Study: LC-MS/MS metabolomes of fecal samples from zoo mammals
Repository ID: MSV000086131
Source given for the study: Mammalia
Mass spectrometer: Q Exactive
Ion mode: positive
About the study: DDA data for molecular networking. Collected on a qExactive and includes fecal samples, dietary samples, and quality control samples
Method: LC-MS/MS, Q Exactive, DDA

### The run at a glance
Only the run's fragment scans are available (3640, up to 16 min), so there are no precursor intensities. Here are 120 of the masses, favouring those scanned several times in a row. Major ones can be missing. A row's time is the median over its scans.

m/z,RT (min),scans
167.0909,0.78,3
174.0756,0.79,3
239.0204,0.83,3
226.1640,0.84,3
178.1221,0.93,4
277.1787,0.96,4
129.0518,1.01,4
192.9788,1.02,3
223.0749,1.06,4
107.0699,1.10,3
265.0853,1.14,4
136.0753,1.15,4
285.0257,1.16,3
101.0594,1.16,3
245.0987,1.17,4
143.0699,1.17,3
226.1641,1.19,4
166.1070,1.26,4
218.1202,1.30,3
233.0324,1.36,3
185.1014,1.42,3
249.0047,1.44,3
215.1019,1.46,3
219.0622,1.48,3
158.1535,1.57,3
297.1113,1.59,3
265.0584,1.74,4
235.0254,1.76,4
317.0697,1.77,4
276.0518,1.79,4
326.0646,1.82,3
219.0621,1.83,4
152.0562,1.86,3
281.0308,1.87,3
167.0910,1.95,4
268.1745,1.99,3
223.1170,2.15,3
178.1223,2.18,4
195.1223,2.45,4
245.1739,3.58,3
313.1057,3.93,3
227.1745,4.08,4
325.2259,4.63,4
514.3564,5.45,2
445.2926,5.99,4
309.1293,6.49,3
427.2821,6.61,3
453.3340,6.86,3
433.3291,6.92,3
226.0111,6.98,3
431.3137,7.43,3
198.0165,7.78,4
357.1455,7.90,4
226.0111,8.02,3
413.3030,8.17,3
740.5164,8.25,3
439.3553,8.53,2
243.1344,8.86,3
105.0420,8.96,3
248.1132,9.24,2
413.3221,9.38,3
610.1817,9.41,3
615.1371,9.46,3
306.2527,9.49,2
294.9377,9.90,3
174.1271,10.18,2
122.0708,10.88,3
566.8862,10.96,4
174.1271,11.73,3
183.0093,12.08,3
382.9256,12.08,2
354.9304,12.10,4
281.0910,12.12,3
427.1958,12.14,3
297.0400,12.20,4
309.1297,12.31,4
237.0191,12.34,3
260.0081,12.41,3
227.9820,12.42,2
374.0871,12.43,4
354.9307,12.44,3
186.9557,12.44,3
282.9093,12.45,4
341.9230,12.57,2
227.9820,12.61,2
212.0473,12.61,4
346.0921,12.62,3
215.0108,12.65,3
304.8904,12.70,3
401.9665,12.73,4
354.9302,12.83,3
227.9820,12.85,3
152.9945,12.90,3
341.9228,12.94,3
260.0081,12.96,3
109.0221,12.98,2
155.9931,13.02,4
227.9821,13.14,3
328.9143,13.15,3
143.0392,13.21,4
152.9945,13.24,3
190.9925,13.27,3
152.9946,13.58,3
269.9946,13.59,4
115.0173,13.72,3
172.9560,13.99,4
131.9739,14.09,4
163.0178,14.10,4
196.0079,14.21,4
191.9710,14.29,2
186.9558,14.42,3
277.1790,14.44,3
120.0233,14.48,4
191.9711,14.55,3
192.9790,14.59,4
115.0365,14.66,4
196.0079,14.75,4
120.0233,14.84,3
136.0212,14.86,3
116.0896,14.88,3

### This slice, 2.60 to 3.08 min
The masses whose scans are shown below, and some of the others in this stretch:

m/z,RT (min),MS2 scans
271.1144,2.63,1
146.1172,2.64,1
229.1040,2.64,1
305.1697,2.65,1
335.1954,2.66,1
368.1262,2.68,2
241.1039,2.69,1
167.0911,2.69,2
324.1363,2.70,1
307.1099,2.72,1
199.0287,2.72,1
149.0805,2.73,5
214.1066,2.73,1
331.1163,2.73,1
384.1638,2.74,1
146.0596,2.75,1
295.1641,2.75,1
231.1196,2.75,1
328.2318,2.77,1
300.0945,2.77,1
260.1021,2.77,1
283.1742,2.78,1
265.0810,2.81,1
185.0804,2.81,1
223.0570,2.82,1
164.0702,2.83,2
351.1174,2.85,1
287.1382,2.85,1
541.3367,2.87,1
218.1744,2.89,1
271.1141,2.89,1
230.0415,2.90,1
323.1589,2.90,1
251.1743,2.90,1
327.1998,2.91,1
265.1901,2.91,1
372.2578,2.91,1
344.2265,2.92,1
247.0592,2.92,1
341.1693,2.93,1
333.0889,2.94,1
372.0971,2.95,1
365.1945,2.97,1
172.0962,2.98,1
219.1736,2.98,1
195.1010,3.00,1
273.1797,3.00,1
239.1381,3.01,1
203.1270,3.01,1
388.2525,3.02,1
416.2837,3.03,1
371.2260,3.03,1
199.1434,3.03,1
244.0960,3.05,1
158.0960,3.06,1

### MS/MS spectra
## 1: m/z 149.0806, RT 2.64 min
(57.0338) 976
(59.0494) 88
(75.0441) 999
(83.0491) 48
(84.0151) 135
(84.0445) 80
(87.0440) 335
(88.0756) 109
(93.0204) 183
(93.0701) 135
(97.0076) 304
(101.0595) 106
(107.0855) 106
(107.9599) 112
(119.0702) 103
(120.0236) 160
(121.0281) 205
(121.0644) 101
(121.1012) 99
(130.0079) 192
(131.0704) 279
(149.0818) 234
The ion is C6H13O4+.
Fragment ions: 149.0818 = precursor; 131.0704 = C6H11O3+; 119.0702 = C5H11O3+; 101.0595 = C5H9O2+; 87.0440 = C4H7O2+; 83.0491 = C5H7O+; 75.0441 = C3H7O2+; 59.0494 = C3H7O+; 57.0338 = C3H5O+

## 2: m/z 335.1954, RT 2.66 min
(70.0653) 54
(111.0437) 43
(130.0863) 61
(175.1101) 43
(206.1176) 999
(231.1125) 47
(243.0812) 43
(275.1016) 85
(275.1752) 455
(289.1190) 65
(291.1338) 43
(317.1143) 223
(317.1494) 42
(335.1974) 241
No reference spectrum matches. Formula candidates: C18H27N2O4+, score 0.47. Precursor loses C2H4O2 to 275.1752. Fragments with one fitting formula: 130.0863 C6H12NO2+, 70.0653 C4H8N+.

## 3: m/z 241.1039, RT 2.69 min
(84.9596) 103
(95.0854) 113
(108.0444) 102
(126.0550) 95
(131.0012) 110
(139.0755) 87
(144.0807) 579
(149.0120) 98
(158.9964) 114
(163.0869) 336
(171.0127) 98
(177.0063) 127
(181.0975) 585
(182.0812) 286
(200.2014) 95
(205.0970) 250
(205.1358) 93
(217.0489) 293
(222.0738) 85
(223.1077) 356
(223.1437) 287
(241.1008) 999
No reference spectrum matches. No confident formula. Fragments with one fitting formula: 144.0807 C10H10N+, 95.0854 C7H11+.

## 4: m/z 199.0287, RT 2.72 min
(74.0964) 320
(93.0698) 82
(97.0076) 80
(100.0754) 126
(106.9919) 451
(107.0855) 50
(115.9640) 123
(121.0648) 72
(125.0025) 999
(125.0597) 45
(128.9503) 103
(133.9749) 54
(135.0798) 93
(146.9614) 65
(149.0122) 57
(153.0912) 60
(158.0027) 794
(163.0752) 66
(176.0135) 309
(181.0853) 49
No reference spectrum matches. No confident formula. Fragments with one fitting formula: 121.0648 C8H9O+.

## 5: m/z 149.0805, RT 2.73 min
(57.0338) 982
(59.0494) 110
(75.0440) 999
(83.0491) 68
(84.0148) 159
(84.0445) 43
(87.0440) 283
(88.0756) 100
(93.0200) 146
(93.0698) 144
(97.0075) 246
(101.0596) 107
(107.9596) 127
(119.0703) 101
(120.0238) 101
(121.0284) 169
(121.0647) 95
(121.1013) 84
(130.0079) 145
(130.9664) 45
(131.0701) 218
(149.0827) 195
The ion is C6H13O4+.
Fragment ions: 131.0701 = C6H11O3+; 119.0703 = C5H11O3+; 101.0596 = C5H9O2+; 87.0440 = C4H7O2+; 83.0491 = C5H7O+; 75.0440 = C3H7O2+; 59.0494 = C3H7O+; 57.0338 = C3H5O+

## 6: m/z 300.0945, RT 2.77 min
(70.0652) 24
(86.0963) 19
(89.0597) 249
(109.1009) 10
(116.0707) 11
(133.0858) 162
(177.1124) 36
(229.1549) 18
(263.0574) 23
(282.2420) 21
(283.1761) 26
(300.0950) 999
Likely formula C13H15N3O4 ([M+Na]+, ion C13H15N3NaO4+). This ion alone may not settle the call.
Fragment ions: 300.0950 = precursor; 116.0707 = C5H10NO2+; 109.1009 = C8H13+; 89.0597 = C4H9O2+; 86.0963 = C5H12N+; 70.0652 = C4H8N+

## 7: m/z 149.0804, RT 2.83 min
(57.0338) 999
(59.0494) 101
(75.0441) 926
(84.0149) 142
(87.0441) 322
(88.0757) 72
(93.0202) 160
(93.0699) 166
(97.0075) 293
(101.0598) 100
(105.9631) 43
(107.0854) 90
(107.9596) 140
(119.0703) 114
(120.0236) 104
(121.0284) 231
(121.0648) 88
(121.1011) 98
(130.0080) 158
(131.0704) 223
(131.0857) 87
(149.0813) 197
The ion is C6H13O4+.
Fragment ions: 149.0813 = precursor; 131.0704 = C6H11O3+; 119.0703 = C5H11O3+; 101.0598 = C5H9O2+; 87.0441 = C4H7O2+; 75.0441 = C3H7O2+; 59.0494 = C3H7O+; 57.0338 = C3H5O+

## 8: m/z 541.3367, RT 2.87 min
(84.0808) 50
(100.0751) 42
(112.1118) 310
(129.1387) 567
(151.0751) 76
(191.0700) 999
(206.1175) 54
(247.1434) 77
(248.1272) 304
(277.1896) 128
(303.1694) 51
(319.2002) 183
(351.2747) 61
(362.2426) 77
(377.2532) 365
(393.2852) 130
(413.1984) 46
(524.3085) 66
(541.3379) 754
Likely formula C30H44N4O5 ([M+H]+, ion C30H45N4O5+).
Fragment ions: 541.3379 = precursor; 393.2852 = C21H37N4O3+; 377.2532 = C20H33N4O3+; 362.2426 = C20H32N3O3+; 351.2747 = C19H35N4O2+; 319.2002 = C18H27N2O3+; 303.1694 = C17H23N2O3+; 248.1272 = C14H18NO3+; 247.1434 = C14H19N2O2+; 206.1175 = C12H16NO2+; 191.0700 = C11H11O3+; 151.0751 = C9H11O2+; 129.1387 = C7H17N2+; 112.1118 = C7H14N+; 100.0751 = C5H10NO+; 84.0808 = C5H10N+

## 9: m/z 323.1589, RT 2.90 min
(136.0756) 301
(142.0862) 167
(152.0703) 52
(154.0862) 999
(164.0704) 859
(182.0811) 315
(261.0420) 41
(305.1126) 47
The ion is C16H23N2O5+.
Fragment ions: 182.0811 = C9H12NO3+; 164.0704 = C9H10NO2+; 154.0862 = C8H12NO2+; 152.0703 = C8H10NO2+; 142.0862 = C7H12NO2+; 136.0756 = C8H10NO+

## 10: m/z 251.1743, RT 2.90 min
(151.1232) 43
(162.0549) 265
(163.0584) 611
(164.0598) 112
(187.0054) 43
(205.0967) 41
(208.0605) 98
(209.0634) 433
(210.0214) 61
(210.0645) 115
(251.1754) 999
The ion is C14H23N2O2+. This scan alone may not settle the call. Some main peaks are unassigned, so the spectrum may be mixed.

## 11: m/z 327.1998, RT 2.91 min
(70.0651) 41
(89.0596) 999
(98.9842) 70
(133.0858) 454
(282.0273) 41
C14H30O8, seen as [M+H]+; assigned to heptaethylene glycol, OCCOCCOCCOCCOCCOCCOCCO.
Fragment ions: 133.0858 = C6H13O3+ from *CCOCCOCCO; 89.0596 = C4H9O2+ from *CCOCCO
Possible structures for C14H30O8 [M+H]+ (probability): heptaethylene glycol, OCCOCCOCCOCCOCCOCCOCCO, p=0.97; something else, p=0.03

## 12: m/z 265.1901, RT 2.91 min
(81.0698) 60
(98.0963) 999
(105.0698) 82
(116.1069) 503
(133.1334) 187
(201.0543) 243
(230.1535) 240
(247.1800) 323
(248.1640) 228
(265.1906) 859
The ion is C15H25N2O2+.
Fragment ions: 265.1906 = precursor; 248.1640 = C15H22NO2+; 247.1800 = C15H23N2O+; 230.1535 = C15H20NO+; 133.1334 = C6H17N2O+; 116.1069 = C6H14NO+; 105.0698 = C8H9+; 98.0963 = C6H12N+; 81.0698 = C6H9+

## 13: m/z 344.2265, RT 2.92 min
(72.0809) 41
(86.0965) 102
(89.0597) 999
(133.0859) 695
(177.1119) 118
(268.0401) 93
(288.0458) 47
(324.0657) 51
Comes out with scan 11, and the two masses fit one molecule, C14H30O8, as [M+H]+ there and [M+NH4]+ here. C14H30O8, seen as [M+NH4]+; assigned to heptaethylene glycol, OCCOCCOCCOCCOCCOCCOCCO. Likely class: Organooxygen compounds.
Fragment ions: 177.1119 = C8H17O4+ from *CCOCCOCCOCCO; 133.0859 = C6H13O3+ from *CCOCCOCCO; 89.0597 = C4H9O2+ from *CCOCCO
Possible structures for C14H30O8 [M+NH4]+ (probability): heptaethylene glycol, OCCOCCOCCOCCOCCOCCOCCO, p=0.92; something else, p=0.08

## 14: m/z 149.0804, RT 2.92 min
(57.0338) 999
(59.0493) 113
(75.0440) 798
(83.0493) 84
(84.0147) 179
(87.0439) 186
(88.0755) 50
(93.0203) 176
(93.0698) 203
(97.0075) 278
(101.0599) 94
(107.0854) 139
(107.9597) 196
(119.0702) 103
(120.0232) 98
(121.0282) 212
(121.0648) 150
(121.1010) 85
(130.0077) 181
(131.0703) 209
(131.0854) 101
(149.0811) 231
The ion is C6H13O4+.
Fragment ions: 149.0811 = precursor; 131.0703 = C6H11O3+; 119.0702 = C5H11O3+; 101.0599 = C5H9O2+; 87.0439 = C4H7O2+; 83.0493 = C5H7O+; 75.0440 = C3H7O2+; 59.0493 = C3H7O+; 57.0338 = C3H5O+

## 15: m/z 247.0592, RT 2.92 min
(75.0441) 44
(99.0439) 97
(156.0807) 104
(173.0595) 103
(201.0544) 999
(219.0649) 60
Tentative composition C13H11O5+.
Fragment ions: 219.0649 = C12H11O4+; 201.0544 = C12H9O3+; 173.0595 = C11H9O2+; 99.0439 = C5H7O2+

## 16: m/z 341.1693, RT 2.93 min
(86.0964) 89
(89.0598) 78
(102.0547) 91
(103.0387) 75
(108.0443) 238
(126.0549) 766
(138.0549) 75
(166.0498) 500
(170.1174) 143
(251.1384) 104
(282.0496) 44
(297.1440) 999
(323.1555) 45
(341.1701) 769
The ion is C16H25N2O6+.
Fragment ions: 341.1701 = precursor; 297.1440 = C14H21N2O5+; 251.1384 = C13H19N2O3+; 170.1174 = C9H16NO2+; 166.0498 = C8H8NO3+; 138.0549 = C7H8NO2+; 126.0549 = C6H8NO2+; 108.0443 = C6H6NO+; 103.0387 = C4H7O3+; 102.0547 = C4H8NO2+; 89.0598 = C4H9O2+; 86.0964 = C5H12N+

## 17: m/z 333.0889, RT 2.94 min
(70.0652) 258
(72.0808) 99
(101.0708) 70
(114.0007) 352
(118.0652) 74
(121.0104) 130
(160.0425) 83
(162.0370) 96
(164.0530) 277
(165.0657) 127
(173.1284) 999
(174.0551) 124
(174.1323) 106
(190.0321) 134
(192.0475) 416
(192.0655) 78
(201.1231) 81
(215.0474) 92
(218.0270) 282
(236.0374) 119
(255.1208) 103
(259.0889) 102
Tentative composition C16H17N2O4S+.
Fragment ions: 259.0889 = C14H15N2OS+; 236.0374 = C11H10NO3S+; 218.0270 = C11H8NO2S+; 215.0474 = C8H11N2O3S+; 192.0655 = C10H10NO3+; 192.0475 = C10H10NOS+; 190.0321 = C10H8NOS+; 174.0551 = C10H8NO2+; 165.0657 = C8H9N2O2+; 164.0530 = C9H10NS+; 162.0370 = C9H8NS+; 160.0425 = C6H10NO2S+; 121.0104 = C7H5S+; 118.0652 = C8H8N+; 114.0007 = C4H4NOS+; 101.0708 = C4H9N2O+; 72.0808 = C4H10N+; 70.0652 = C4H8N+
Possible structures for C16H18N2O5S [M+H-H2O]+ (probability): CC1(C)SC2C(NC(=O)C(O)c3ccccc3)C(=O)N2C1C(=O)O, p=0.10; something else, p=0.90

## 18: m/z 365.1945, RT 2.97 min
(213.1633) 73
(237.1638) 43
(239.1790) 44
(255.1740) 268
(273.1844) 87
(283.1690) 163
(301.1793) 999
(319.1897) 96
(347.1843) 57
Likely formula C20H28O6 ([M+H]+, ion C20H29O6+).
Fragment ions: 347.1843 = C20H27O5+; 319.1897 = C19H27O4+; 301.1793 = C19H25O3+; 283.1690 = C19H23O2+; 273.1844 = C18H25O2+; 255.1740 = C18H23O+; 239.1790 = C18H23+; 237.1638 = C18H21+; 213.1633 = C16H21+
Possible structures for C20H28O6 [M+H]+ (probability): C=C1CC23CC1(O)CC(O)C2C1(C)CCCC(C)(C(=O)O)C1C3C(=O)O, p=0.07; Gibberellin A100, C=C1C(O)C23CC1(O)CCC2C1(C)CCCC(C)(C(=O)O)C1C3C(=O)O, p=0.04; Gibberellin A123, C=C1CC23CC1(O)C(O)CC2C1(C)CCCC(C)(C(=O)O)C1C3C(=O)O, p=0.04; something else, p=0.85

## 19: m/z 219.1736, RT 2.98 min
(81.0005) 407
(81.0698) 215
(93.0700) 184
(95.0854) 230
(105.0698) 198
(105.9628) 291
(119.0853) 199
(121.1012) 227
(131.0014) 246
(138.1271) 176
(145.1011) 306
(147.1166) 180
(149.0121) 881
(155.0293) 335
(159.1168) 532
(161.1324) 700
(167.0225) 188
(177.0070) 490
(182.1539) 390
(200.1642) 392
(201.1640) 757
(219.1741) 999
The ion is C15H23O+.

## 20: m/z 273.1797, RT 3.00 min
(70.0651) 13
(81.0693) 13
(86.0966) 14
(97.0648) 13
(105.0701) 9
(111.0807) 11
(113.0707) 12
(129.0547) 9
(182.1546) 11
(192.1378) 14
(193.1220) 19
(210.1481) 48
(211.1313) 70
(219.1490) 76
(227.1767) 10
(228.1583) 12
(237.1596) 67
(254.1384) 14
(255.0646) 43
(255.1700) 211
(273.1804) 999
The ion is C13H25N2O4+.
Fragment ions: 273.1804 = precursor; 255.1700 = C13H23N2O3+; 237.1596 = C13H21N2O2+; 228.1583 = C12H22NO3+; 219.1490 = C13H19N2O+; 210.1481 = C12H20NO2+; 193.1220 = C12H17O2+; 192.1378 = C12H18NO+; 182.1546 = C11H20NO+; 129.0547 = C6H9O3+; 113.0707 = C5H9N2O+; 111.0807 = C7H11O+; 105.0701 = C8H9+; 97.0648 = C6H9O+; 86.0966 = C5H12N+; 81.0693 = C6H9+; 70.0651 = C4H8N+

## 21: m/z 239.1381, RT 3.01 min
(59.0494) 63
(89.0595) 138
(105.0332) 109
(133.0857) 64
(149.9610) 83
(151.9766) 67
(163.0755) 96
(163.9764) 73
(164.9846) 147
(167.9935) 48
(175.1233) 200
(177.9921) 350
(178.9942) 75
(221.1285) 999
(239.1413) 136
The ion is C12H19N2O3+.
Fragment ions: 239.1413 = precursor; 221.1285 = C12H17N2O2+; 175.1233 = C11H15N2+; 163.0755 = C10H11O2+; 105.0332 = C7H5O+; 59.0494 = C3H7O+

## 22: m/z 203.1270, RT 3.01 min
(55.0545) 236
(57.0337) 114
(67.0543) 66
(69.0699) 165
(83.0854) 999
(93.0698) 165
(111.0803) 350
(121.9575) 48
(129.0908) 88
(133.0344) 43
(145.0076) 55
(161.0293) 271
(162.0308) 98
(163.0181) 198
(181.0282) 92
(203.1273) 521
Tentative composition C10H19O4+.
Fragment ions: 203.1273 = precursor; 129.0908 = C7H13O2+; 111.0803 = C7H11O+; 93.0698 = C7H9+; 83.0854 = C6H11+; 69.0699 = C5H9+; 67.0543 = C5H7+; 57.0337 = C3H5O+; 55.0545 = C4H7+

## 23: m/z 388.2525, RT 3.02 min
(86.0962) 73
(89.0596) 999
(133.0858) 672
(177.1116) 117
C16H34O9, seen as [M+NH4]+; assigned to Octaethylene glycol, OCCOCCOCCOCCOCCOCCOCCOCCO. Likely class: Organooxygen compounds.
Fragment ions: 177.1116 = C8H17O4+ from *CCOCCOCCOCCO; 133.0858 = C6H13O3+ from *CCOCCOCCO; 89.0596 = C4H9O2+ from *CCOCCO
Possible structures for C16H34O9 [M+NH4]+ (probability): Octaethylene glycol, OCCOCCOCCOCCOCCOCCOCCOCCO, p=0.91; something else, p=0.09

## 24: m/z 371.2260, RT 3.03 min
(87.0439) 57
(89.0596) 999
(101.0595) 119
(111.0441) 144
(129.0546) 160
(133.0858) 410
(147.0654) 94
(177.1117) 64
Appears at about the same time as scan 23, and the two masses fit one molecule, C16H34O9, as [M+NH4]+ there and [M+H]+ here. Likely Octaethylene glycol, OCCOCCOCCOCCOCCOCCOCCOCCO (C16H34O9, [M+H]+).
Fragment ions: 177.1117 = C8H17O4+ from *CCOCCOCCOCCO; 147.0654 = C6H11O4+; 133.0858 = C6H13O3+ from *CCOCCOCCO; 129.0546 = C6H9O3+; 111.0441 = C6H7O2+; 101.0595 = C5H9O2+; 89.0596 = C4H9O2+ from *CCOCCO; 87.0439 = C4H7O2+
Possible structures for C16H34O9 [M+H]+ (probability): Octaethylene glycol, OCCOCCOCCOCCOCCOCCOCCOCCO, p=0.85; something else, p=0.15

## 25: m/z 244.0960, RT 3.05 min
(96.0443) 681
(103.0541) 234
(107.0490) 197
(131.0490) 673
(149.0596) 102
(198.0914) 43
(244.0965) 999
The ion is C14H14NO3+. Likely class: Phenylpropanoic acids.
Fragment ions: 244.0965 = precursor; 198.0914 = C13H12NO+; 149.0596 = C9H9O2+; 131.0490 = C9H7O+; 107.0490 = C7H7O+; 103.0541 = C8H7+; 96.0443 = C5H6NO+

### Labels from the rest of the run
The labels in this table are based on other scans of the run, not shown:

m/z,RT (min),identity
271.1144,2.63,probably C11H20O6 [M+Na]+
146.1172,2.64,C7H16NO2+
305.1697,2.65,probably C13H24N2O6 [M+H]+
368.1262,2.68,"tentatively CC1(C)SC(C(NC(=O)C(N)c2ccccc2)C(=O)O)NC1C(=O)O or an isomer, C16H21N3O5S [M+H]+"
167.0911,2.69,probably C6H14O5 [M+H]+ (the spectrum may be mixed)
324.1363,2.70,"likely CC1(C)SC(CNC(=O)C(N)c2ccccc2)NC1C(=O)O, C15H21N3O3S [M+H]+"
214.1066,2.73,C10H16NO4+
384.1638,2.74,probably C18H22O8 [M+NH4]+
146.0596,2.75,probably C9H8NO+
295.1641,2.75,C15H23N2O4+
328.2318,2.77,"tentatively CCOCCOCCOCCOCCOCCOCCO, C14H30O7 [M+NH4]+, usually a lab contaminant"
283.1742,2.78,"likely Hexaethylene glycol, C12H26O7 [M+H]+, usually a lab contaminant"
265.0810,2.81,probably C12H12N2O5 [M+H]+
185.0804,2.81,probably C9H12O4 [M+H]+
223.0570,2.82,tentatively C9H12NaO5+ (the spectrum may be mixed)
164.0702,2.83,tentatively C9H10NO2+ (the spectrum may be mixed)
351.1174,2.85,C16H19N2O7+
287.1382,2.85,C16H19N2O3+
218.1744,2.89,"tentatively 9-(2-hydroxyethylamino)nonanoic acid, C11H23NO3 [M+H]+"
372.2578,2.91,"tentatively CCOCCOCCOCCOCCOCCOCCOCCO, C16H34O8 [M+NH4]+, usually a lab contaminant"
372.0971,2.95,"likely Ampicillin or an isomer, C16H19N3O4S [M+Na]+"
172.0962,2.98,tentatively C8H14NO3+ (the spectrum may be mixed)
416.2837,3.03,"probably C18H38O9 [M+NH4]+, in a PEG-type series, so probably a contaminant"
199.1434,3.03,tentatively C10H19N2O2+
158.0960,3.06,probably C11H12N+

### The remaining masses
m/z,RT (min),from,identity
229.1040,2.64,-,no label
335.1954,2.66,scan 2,no label
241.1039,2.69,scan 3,no label
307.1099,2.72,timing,probably [M+H-NH3]+ of the molecule that gives 324.1363 (likely CC1(C)SC(CNC(=O)C(N)c2ccccc2)NC1C(=O)O)
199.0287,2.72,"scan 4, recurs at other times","no label (perhaps background, or a peak's tail)"
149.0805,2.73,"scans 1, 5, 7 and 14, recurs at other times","C6H13O4+ (perhaps background, or a peak's tail)"
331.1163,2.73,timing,probably [M+H-2H2O]+ of the molecule that gives 384.1638 (C18H22O8)
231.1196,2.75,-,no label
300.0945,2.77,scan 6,probably C13H15N3O4 [M+Na]+
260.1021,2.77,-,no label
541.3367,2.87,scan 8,probably C30H44N4O5 [M+H]+
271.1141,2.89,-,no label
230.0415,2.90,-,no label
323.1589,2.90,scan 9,C16H23N2O5+
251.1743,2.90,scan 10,probably C14H23N2O2+ (the spectrum may be mixed)
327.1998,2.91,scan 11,"heptaethylene glycol, C14H30O8 [M+H]+, usually a lab contaminant"
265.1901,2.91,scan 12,C15H25N2O2+
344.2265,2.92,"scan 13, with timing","probably [M+NH4]+ of the molecule that gives 327.1998 (heptaethylene glycol), usually a lab contaminant"
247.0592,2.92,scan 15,tentatively C13H11O5+
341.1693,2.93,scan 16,C16H25N2O6+
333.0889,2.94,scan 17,tentatively C16H17N2O4S+
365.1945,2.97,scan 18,probably C20H28O6 [M+H]+
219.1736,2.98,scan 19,probably C15H23O+
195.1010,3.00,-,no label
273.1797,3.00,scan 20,C13H25N2O4+
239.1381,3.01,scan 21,C12H19N2O3+
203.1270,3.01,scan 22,tentatively C10H19O4+
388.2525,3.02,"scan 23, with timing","probably [M+NH4]+ of the molecule that gives 371.2260 (likely Octaethylene glycol), usually a lab contaminant"
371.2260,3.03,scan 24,"likely Octaethylene glycol, C16H34O9 [M+H]+, usually a lab contaminant"
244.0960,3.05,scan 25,C14H14NO3+

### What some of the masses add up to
- At 2.70 min, 2 masses probably come from one molecule, likely CC1(C)SC(CNC(=O)C(N)c2ccccc2)NC1C(=O)O (C15H21N3O3S): 324.1363 [M+H]+ and 307.1099 [M+H-NH3]+.
- At 2.74 min, 2 masses probably come from one molecule, C18H22O8: 384.1638 [M+NH4]+ and 331.1163 [M+H-2H2O]+.
- At 2.91 min, 2 masses probably come from one molecule, heptaethylene glycol (C14H30O8), usually a lab contaminant: 327.1998 [M+H]+ and 344.2265 [M+NH4]+.
- At 3.03 min, 2 masses probably come from one molecule, likely Octaethylene glycol (C16H34O9), usually a lab contaminant: 371.2260 [M+H]+ and 388.2525 [M+NH4]+.